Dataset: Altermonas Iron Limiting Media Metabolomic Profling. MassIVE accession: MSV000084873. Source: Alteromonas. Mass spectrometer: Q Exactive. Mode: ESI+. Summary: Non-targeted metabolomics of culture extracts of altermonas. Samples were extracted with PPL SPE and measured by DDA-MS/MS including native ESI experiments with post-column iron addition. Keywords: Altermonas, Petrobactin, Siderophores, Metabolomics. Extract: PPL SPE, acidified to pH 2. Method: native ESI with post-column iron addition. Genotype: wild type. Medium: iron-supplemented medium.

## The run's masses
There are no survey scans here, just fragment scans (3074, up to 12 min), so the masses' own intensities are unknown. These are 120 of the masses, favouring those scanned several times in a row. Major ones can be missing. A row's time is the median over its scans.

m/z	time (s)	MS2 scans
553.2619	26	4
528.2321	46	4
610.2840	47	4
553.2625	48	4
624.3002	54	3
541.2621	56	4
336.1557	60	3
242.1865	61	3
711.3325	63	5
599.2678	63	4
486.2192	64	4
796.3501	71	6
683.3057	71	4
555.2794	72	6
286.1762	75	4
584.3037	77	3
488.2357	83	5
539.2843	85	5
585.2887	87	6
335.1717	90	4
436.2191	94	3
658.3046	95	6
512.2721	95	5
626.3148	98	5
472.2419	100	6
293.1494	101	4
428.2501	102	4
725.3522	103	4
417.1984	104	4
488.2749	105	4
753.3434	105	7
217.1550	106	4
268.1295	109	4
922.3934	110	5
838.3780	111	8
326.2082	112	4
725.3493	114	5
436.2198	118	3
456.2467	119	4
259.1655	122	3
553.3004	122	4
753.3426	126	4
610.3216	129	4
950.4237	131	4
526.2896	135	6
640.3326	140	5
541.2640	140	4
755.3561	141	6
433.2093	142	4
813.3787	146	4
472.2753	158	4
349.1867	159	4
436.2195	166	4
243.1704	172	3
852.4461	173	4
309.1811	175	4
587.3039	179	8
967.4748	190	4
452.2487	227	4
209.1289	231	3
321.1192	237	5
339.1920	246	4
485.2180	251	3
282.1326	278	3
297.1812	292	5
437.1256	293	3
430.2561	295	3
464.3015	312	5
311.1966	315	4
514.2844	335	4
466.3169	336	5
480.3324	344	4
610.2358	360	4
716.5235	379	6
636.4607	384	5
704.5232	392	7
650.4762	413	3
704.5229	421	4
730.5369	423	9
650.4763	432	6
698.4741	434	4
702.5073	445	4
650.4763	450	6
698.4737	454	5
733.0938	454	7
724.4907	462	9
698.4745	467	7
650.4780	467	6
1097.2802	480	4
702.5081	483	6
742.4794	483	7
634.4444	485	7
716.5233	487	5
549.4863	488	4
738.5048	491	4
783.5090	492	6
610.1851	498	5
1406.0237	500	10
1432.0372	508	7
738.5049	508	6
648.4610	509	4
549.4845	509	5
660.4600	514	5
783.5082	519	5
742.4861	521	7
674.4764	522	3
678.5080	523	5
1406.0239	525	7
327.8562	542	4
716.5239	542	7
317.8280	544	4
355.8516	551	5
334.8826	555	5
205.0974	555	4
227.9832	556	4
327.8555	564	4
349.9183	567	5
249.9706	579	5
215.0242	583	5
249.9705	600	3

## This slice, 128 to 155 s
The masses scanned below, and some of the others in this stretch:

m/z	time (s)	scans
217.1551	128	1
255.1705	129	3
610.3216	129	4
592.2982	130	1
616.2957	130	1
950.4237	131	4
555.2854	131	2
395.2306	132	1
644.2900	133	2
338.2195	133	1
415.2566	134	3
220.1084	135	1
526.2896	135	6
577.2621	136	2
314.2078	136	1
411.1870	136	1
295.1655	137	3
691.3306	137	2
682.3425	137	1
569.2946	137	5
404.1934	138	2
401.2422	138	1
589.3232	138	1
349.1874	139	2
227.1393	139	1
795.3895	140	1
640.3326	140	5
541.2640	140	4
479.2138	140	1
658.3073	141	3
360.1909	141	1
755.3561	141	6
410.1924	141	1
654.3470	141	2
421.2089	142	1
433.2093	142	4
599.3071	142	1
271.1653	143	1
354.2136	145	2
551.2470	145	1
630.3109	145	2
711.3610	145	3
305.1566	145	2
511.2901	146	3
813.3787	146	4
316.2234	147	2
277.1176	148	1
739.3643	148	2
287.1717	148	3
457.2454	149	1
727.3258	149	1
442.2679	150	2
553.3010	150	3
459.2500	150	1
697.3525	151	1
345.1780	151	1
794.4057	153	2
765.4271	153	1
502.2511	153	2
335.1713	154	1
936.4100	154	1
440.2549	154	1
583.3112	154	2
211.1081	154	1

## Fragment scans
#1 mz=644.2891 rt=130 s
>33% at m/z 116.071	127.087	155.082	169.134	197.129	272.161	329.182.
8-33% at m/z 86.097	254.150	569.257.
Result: Losses from the precursor: C2H5NO2 to 569.257. Fragments with one fitting formula: 169.134 C9H17N2O+, 155.082 C7H11N2O2+, 127.087 C6H11N2O+, 116.071 C5H10NO2+, 86.097 C5H12N+. Often a marker: 86.097 (leucine or isoleucine immonium); isomers are possible.

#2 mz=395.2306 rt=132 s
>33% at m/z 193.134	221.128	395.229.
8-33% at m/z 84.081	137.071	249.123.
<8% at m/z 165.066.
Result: Fragments with one fitting formula: 137.071 C7H9N2O+, 84.081 C5H10N+. Ranked ion formulas (unconfirmed): C19H31N4O5+ 0.36.

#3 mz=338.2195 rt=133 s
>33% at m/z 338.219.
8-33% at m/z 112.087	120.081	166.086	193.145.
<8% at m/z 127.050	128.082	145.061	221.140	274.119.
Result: Ion C16H28N5O3+, likely [M+H]+ of C16H27N5O3; structure open. This scan alone may not settle the call. (p = 0.73).
Annotated peaks: 112.087: C5H10N3+; 120.081: C8H10N+; 127.050: C5H7N2O2+; 128.082: C5H10N3O+; 145.061: C5H9N2O3+ loss of C11H19N3; 166.086: C9H12NO2+ loss of C7H16N4O; 193.145: C10H17N4+ loss of C6H11NO3; 338.219: C16H28N5O3+ precursor

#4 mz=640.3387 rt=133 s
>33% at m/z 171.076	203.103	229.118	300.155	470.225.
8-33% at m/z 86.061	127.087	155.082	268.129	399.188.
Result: Fragments with one fitting formula: 171.076 C7H11N2O3+, 155.082 C7H11N2O2+, 127.087 C6H11N2O+, 86.061 C4H8NO+.

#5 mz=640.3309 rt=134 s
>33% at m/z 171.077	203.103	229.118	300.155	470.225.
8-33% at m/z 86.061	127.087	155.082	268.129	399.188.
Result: Ion formula probably C28H46N7O10+. (p = 0.58).
Annotated peaks: 86.061: C4H8NO+; 127.087: C6H11N2O+; 155.082: C7H11N2O2+; 171.077: C7H11N2O3+; 203.103: C8H15N2O4+; 229.118: C10H17N2O4+; 268.129: C12H18N3O4+; 300.155: C13H22N3O5+; 399.188: C17H27N4O7+; 470.225: C20H32N5O8+ loss of C8H14N2O2

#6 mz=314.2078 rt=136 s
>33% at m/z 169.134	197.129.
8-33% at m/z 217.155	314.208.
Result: [M+H]+ of C15H27N3O4; a weak lead is Pro-Val-Val, CC(C)C(NC(=O)C(NC(=O)C1CCCN1)C(C)C)C(=O)O or something close to it. (p = 0.61). Likely class: Polypeptides.
Annotated peaks: 169.134: C9H17N2O+ loss of C6H11NO3; 197.129: C10H17N2O2+ loss of C5H11NO2; 217.155: C10H21N2O3+ loss of C5H7NO; 314.208: C15H28N3O4+ precursor

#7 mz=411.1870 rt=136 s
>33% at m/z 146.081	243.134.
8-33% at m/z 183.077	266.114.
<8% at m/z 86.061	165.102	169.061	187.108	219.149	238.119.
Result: Fragments with one fitting formula: 169.061 C7H9N2O3+, 165.102 C9H13N2O+, 146.081 C6H12NO3+.

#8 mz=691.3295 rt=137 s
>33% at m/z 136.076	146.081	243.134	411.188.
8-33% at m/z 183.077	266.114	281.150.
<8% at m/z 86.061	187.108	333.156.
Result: Ion C32H47N6O11+, likely [M+H]+ of C32H46N6O11; structure open. (p = 0.84).
Annotated peaks: 86.061: C4H8NO+; 136.076: C8H10NO+; 146.081: C6H12NO3+; 183.077: C8H11N2O3+; 187.108: C8H15N2O3+; 243.134: C11H19N2O4+; 266.114: C12H16N3O4+; 281.150: C14H21N2O4+

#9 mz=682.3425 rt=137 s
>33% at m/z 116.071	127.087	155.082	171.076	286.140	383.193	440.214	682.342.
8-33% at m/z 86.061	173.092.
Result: Fragments with one fitting formula: 173.092 C7H13N2O3+, 171.076 C7H11N2O3+, 155.082 C7H11N2O2+, 127.087 C6H11N2O+, 116.071 C5H10NO2+, 86.061 C4H8NO+.

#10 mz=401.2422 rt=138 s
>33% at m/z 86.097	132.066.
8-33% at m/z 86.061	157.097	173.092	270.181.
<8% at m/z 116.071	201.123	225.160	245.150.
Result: Ion C18H33N4O6+, likely [M+H]+ of C18H32N4O6; structure open. (p = 0.97).
Annotated peaks: 86.061: C4H8NO+; 86.097: C5H12N+; 116.071: C5H10NO2+; 132.066: C5H10NO3+; 157.097: C7H13N2O2+; 173.092: C7H13N2O3+; 201.123: C9H17N2O3+; 225.160: C12H21N2O2+ loss of C6H12N2O4; 245.150: C11H21N2O4+ loss of C7H12N2O2; 270.181: C13H24N3O3+ loss of C5H9NO3

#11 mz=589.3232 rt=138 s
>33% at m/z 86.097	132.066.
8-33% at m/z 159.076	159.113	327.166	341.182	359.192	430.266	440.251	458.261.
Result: Fragments with one fitting formula: 159.113 C7H15N2O2+, 159.076 C6H11N2O3+, 132.066 C5H10NO3+, 86.097 C5H12N+. Often a marker: 86.097 (leucine or isoleucine immonium); isomers are possible.

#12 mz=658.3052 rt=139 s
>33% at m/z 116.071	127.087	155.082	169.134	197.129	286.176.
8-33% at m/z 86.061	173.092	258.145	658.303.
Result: Ion C27H44N7O12+, likely [M+H]+ of C27H43N7O12; structure open. This scan alone may not settle the call. (p = 0.75).
Annotated peaks: 86.061: C4H8NO+; 116.071: C5H10NO2+; 127.087: C6H11N2O+; 155.082: C7H11N2O2+; 169.134: C9H17N2O+; 173.092: C7H13N2O3+; 197.129: C10H17N2O2+; 258.145: C11H20N3O4+; 286.176: C13H24N3O4+; 658.303: C27H44N7O12+ precursor

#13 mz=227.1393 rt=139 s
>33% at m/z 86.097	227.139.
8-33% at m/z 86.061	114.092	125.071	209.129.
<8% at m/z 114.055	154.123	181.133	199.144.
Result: C11H18N2O3, [M+H]+: cyclo(L-Leu-L-4-Hyp) or an isomer (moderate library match). CC(C)CC1NC(=O)C2CC(O)CN2C1=O.
Annotated peaks: 86.061: C4H8NO+ loss of C7H11NO2; 86.097: C5H12N+ loss of C6H7NO3; 114.055: C5H8NO2+ loss of C6H11NO; 114.092: C6H12NO+ loss of C5H7NO2; 181.133: C10H17N2O+ loss of CH2O2; 199.144: C10H19N2O2+ loss of CO; 227.139: C11H19N2O3+ precursor

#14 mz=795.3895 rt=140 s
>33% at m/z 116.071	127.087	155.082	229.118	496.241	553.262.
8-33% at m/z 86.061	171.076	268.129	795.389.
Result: Ion formula probably C35H55N8O13+. (p = 0.69).
Annotated peaks: 86.061: C4H8NO+; 116.071: C5H10NO2+; 127.087: C6H11N2O+; 155.082: C7H11N2O2+; 171.076: C7H11N2O3+; 229.118: C10H17N2O4+; 268.129: C12H18N3O4+; 795.389: C35H55N8O13+ precursor

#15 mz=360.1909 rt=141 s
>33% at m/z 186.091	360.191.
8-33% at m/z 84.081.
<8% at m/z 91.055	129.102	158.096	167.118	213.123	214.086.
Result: Ion formula probably C19H26N3O4+. (p = 0.51).
Annotated peaks: 84.081: C5H10N+; 91.055: C7H7+; 129.102: C6H13N2O+; 158.096: C11H12N+; 167.118: C9H15N2O+ loss of C10H11NO3; 186.091: C12H12NO+ loss of C7H14N2O3; 213.123: C10H17N2O3+ loss of C9H9NO; 214.086: C13H12NO2+ loss of C6H14N2O2; 360.191: C19H26N3O4+ precursor

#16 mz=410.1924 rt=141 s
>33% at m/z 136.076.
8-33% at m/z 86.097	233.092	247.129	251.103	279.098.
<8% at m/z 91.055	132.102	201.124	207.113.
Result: [M+H]+ of C19H27N3O7; a weak lead is Tyr-Ile-Asp, CCC(C)C(NC(=O)C(N)Cc1ccc(O)cc1)C(=O)NC(CC(=O)O)C(=O)O or something close to it. (p = 0.52).
Annotated peaks: 86.097: C5H12N+; 91.055: C7H7+; 132.102: C6H14NO2+; 136.076: C8H10NO+; 201.124: C9H17N2O3+; 207.113: C11H15N2O2+; 233.092: C12H13N2O3+ loss of C7H15NO4; 247.129: C10H19N2O5+ loss of C9H9NO2; 251.103: C12H15N2O4+ loss of C7H13NO3; 279.098: C13H15N2O5+ loss of C6H13NO2

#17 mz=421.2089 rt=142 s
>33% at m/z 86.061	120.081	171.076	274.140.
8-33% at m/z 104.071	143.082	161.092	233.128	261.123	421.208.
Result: Ion C20H29N4O6+, likely [M+H]+ of C20H28N4O6; structure open. (p = 1.00).
Annotated peaks: 86.061: C4H8NO+; 104.071: C4H10NO2+; 120.081: C8H10N+; 143.082: C6H11N2O2+; 161.092: C6H13N2O3+; 171.076: C7H11N2O3+; 233.128: C13H17N2O2+ loss of C7H12N2O4; 261.123: C14H17N2O3+ loss of C6H12N2O3; 274.140: C11H20N3O5+ loss of C9H9NO; 421.208: C20H29N4O6+ precursor

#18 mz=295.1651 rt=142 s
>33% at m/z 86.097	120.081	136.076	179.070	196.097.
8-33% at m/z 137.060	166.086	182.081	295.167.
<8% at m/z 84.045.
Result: Ion C15H23N2O4+, likely [M+H]+ of C15H22N2O4; structure open. (p = 0.96).
Annotated peaks: 84.045: C4H6NO+; 86.097: C5H12N+; 120.081: C8H10N+ loss of C7H13NO4; 136.076: C8H10NO+ loss of C7H13NO3; 137.060: C8H9O2+ loss of C7H14N2O2; 166.086: C9H12NO2+ loss of C6H11NO2; 179.070: C10H11O3+ loss of C5H12N2O; 182.081: C9H12NO3+ loss of C6H11NO; 196.097: C10H14NO3+ loss of C5H9NO; 295.167: C15H23N2O4+ precursor
Possible structures for C15H22N2O4 [M+H]+ (probability): COC(=O)C(Cc1ccc(O)cc1)NC(=O)C(N)C(C)C 0.18; something else 0.82

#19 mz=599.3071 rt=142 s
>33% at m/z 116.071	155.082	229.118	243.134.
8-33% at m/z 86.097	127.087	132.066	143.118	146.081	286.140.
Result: Fragments with one fitting formula: 155.082 C7H11N2O2+, 146.081 C6H12NO3+, 143.118 C7H15N2O+, 132.066 C5H10NO3+, 127.087 C6H11N2O+, 116.071 C5H10NO2+, 86.097 C5H12N+.

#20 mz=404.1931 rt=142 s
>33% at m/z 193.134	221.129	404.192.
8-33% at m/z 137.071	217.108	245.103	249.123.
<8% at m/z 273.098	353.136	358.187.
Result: Ion C19H26N5O5+, likely [M+H]+ of C19H25N5O5; structure open. (p = 0.74).
Annotated peaks: 137.071: C7H9N2O+; 193.134: C11H17N2O+; 217.108: C11H13N4O+ loss of C8H13NO4; 221.129: C12H17N2O2+ loss of C7H9N3O3; 245.103: C12H13N4O2+ loss of C7H13NO3; 249.123: C13H17N2O3+ loss of C6H9N3O2; 273.098: C13H13N4O3+ loss of C6H13NO2; 358.187: C18H24N5O3+ loss of CH2O2; 404.192: C19H26N5O5+ precursor

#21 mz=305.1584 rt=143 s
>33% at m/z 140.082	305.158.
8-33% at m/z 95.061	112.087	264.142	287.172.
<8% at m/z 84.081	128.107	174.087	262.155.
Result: Fragments with one fitting formula: 174.087 C6H12N3O3+, 140.082 C6H10N3O+, 128.107 C7H14NO+, 112.087 C5H10N3+, 95.061 C5H7N2+, 84.081 C5H10N+. Often a marker: 84.081 (lysine or pipecolate immonium); isomers are possible. Ranked ion formulas (unconfirmed): C13H22N4NaO3+ 0.09.

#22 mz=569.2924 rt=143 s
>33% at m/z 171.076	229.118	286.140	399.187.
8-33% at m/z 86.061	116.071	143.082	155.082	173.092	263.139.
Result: Ion C25H41N6O9+, likely [M+H]+ of C25H40N6O9; structure open. (p = 0.88).
Annotated peaks: 86.061: C4H8NO+; 116.071: C5H10NO2+; 143.082: C6H11N2O2+; 155.082: C7H11N2O2+; 171.076: C7H11N2O3+; 173.092: C7H13N2O3+; 229.118: C10H17N2O4+; 263.139: C14H19N2O3+; 286.140: C12H20N3O5+; 399.187: C17H27N4O7+ loss of C8H14N2O2
Possible structures for C25H40N6O9 [M+H]+ (probability): CC(C)CC(NC(=O)CN)C(=O)N1CC(O)CC1C(=O)NCC(=O)N1CCCC1C(=O)N1CC(O)CC1C(=O)O (in silico) 0.08; CCC(C)C(NC(=O)CN)C(=O)N1CC(O)CC1C(=O)NCC(=O)N1CCCC1C(=O)N1CC(O)CC1C(=O)O (in silico) 0.03; something else 0.89

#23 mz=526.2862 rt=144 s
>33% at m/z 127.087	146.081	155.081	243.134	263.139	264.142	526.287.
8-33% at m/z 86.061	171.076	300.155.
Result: Fragments with one fitting formula: 171.076 C7H11N2O3+, 155.081 C7H11N2O2+, 146.081 C6H12NO3+, 127.087 C6H11N2O+, 86.061 C4H8NO+.

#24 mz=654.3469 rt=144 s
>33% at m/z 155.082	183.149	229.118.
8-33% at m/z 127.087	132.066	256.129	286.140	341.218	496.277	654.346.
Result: Ion C29H48N7O10+, likely [M+H]+ of C29H47N7O10; structure open. (p = 0.82).
Annotated peaks: 127.087: C6H11N2O+; 132.066: C5H10NO3+; 155.082: C7H11N2O2+; 183.149: C10H19N2O+; 229.118: C10H17N2O4+; 256.129: C11H18N3O4+; 286.140: C12H20N3O5+; 496.277: C23H38N5O7+ loss of C6H10N2O3; 654.346: C29H48N7O10+ precursor

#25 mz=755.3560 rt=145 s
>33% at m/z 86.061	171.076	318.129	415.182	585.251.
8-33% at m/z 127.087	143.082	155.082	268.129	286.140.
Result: Fragments with one fitting formula: 171.076 C7H11N2O3+, 155.082 C7H11N2O2+, 143.082 C6H11N2O2+, 127.087 C6H11N2O+, 86.061 C4H8NO+. Ranked ion formulas (unconfirmed): C31H55N4O17+ 0.24.

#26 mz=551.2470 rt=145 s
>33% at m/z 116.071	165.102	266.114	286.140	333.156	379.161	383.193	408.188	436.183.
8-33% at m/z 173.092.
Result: Ion C24H35N6O9+, likely [M+H]+ of C24H34N6O9; structure open. (p = 0.99).
Annotated peaks: 116.071: C5H10NO2+; 165.102: C9H13N2O+; 173.092: C7H13N2O3+; 266.114: C12H16N3O4+; 286.140: C12H20N3O5+; 379.161: C17H23N4O6+ loss of C7H12N2O3; 383.193: C17H27N4O6+ loss of C7H8N2O3; 408.188: C18H26N5O6+ loss of C6H9NO3; 436.183: C19H26N5O7+ loss of C5H9NO2
Possible structures for C24H34N6O9 [M+H]+ (probability): O=C1CCC(C(=O)NCC(=O)N2CCCC2C(=O)N2CC(O)CC2C(=O)NCC(=O)N2CCCC2C(=O)O)N1 (in silico) 0.22; something else 0.78

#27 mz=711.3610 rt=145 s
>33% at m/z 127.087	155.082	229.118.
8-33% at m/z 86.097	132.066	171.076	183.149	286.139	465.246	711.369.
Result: Fragments with one fitting formula: 171.076 C7H11N2O3+, 155.082 C7H11N2O2+, 132.066 C5H10NO3+, 127.087 C6H11N2O+, 86.097 C5H12N+.

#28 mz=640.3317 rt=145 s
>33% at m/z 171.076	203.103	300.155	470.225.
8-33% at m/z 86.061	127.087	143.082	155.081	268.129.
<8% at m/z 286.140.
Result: Ion formula probably C28H46N7O10+. (p = 0.58).
Annotated peaks: 86.061: C4H8NO+; 127.087: C6H11N2O+; 143.082: C6H11N2O2+; 155.081: C7H11N2O2+; 171.076: C7H11N2O3+; 203.103: C8H15N2O4+; 268.129: C12H18N3O4+; 286.140: C12H20N3O5+; 300.155: C13H22N3O5+; 470.225: C20H32N5O8+ loss of C8H14N2O2

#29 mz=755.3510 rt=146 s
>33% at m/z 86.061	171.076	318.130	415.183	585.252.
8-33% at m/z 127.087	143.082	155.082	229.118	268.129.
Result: Fragments with one fitting formula: 171.076 C7H11N2O3+, 155.082 C7H11N2O2+, 143.082 C6H11N2O2+, 127.087 C6H11N2O+, 86.061 C4H8NO+.

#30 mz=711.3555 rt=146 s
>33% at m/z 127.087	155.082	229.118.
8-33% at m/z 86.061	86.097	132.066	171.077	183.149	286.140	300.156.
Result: Fragments with one fitting formula: 171.077 C7H11N2O3+, 155.082 C7H11N2O2+, 132.066 C5H10NO3+, 127.087 C6H11N2O+, 86.097 C5H12N+, 86.061 C4H8NO+. Often a marker: 86.097 (leucine or isoleucine immonium); isomers are possible.

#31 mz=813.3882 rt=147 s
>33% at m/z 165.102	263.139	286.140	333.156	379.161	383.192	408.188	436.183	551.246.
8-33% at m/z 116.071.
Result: Fragments with one fitting formula: 165.102 C9H13N2O+, 116.071 C5H10NO2+.

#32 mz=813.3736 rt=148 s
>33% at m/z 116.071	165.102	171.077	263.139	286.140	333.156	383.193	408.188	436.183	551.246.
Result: Ion C38H53N8O12+, likely [M+H]+ of C38H52N8O12; structure open. (p = 0.80).
Annotated peaks: 116.071: C5H10NO2+; 165.102: C9H13N2O+; 171.077: C7H11N2O3+; 263.139: C14H19N2O3+; 286.140: C12H20N3O5+

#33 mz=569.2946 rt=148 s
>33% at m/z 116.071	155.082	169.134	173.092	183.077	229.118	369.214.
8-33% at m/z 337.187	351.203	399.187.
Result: Ion C25H41N6O9+, likely [M+H]+ of C25H40N6O9; structure open. (p = 0.84).
Annotated peaks: 116.071: C5H10NO2+; 155.082: C7H11N2O2+; 169.134: C9H17N2O+; 173.092: C7H13N2O3+; 183.077: C8H11N2O3+; 229.118: C10H17N2O4+; 399.187: C17H27N4O7+ loss of C8H14N2O2

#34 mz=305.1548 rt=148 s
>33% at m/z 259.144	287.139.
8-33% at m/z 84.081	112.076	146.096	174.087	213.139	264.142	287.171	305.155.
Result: Fragments with one fitting formula: 174.087 C6H12N3O3+, 112.076 C6H10NO+, 84.081 C5H10N+.

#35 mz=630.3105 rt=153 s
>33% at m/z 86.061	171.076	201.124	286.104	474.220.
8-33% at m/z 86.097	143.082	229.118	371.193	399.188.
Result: Ion C26H44N7O11+, likely [M+H]+ of C26H43N7O11; structure open. (p = 0.94).
Annotated peaks: 86.061: C4H8NO+; 86.097: C5H12N+; 143.082: C6H11N2O2+; 171.076: C7H11N2O3+; 201.124: C9H17N2O3+; 229.118: C10H17N2O4+; 474.220: C19H32N5O9+ loss of C7H12N2O2

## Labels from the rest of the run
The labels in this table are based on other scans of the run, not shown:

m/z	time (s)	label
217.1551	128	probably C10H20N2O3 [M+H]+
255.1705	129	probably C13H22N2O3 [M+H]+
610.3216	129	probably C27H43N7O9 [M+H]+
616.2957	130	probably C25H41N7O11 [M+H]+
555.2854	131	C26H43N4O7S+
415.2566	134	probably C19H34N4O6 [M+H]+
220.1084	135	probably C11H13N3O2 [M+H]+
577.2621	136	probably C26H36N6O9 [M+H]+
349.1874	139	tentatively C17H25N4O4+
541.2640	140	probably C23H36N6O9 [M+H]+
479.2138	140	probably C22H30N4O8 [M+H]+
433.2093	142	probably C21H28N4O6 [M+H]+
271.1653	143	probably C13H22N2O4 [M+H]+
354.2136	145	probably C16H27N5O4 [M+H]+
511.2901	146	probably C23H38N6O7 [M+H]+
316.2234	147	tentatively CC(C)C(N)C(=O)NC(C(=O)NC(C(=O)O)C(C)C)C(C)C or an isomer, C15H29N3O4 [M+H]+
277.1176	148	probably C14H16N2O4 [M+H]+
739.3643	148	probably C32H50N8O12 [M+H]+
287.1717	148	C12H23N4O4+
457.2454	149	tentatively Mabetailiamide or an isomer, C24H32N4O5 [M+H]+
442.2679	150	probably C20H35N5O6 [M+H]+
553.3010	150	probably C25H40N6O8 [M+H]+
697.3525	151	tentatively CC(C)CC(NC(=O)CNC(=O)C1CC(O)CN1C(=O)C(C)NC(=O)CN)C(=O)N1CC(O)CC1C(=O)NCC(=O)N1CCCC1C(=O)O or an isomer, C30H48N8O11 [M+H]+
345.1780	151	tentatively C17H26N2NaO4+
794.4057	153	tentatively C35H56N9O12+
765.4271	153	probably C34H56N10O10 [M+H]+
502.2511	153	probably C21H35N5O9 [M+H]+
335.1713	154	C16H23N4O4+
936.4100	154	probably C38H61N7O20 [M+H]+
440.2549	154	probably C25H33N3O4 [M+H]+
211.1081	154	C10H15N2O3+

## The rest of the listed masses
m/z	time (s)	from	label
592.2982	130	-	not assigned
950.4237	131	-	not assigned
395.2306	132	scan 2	not assigned
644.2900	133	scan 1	not assigned
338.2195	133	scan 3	probably C16H27N5O3 [M+H]+
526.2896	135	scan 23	not assigned
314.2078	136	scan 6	tentatively Pro-Val-Val or an isomer, C15H27N3O4 [M+H]+
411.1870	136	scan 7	not assigned
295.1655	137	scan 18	probably C15H22N2O4 [M+H]+
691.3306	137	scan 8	probably C32H46N6O11 [M+H]+
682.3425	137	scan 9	not assigned
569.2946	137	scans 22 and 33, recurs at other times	probably C25H40N6O9 [M+H]+ (perhaps background, or a peak's tail)
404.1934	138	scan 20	probably C19H25N5O5 [M+H]+
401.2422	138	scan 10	probably C18H32N4O6 [M+H]+
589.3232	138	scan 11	not assigned
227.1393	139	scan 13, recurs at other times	tentatively cyclo(L-Leu-L-4-Hyp) or an isomer, C11H18N2O3 [M+H]+ (perhaps background, or a peak's tail)
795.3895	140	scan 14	tentatively C35H55N8O13+
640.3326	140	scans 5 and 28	tentatively C28H46N7O10+
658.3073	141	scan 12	probably C27H43N7O12 [M+H]+
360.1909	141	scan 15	tentatively C19H26N3O4+
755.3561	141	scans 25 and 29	not assigned
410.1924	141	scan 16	tentatively Tyr-Ile-Asp or an isomer, C19H27N3O7 [M+H]+
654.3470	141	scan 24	probably C29H47N7O10 [M+H]+
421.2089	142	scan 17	probably C20H28N4O6 [M+H]+
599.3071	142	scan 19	not assigned
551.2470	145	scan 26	probably C24H34N6O9 [M+H]+
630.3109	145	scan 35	probably C26H43N7O11 [M+H]+
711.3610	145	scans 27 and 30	not assigned
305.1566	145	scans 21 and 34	not assigned
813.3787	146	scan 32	probably C38H52N8O12 [M+H]+
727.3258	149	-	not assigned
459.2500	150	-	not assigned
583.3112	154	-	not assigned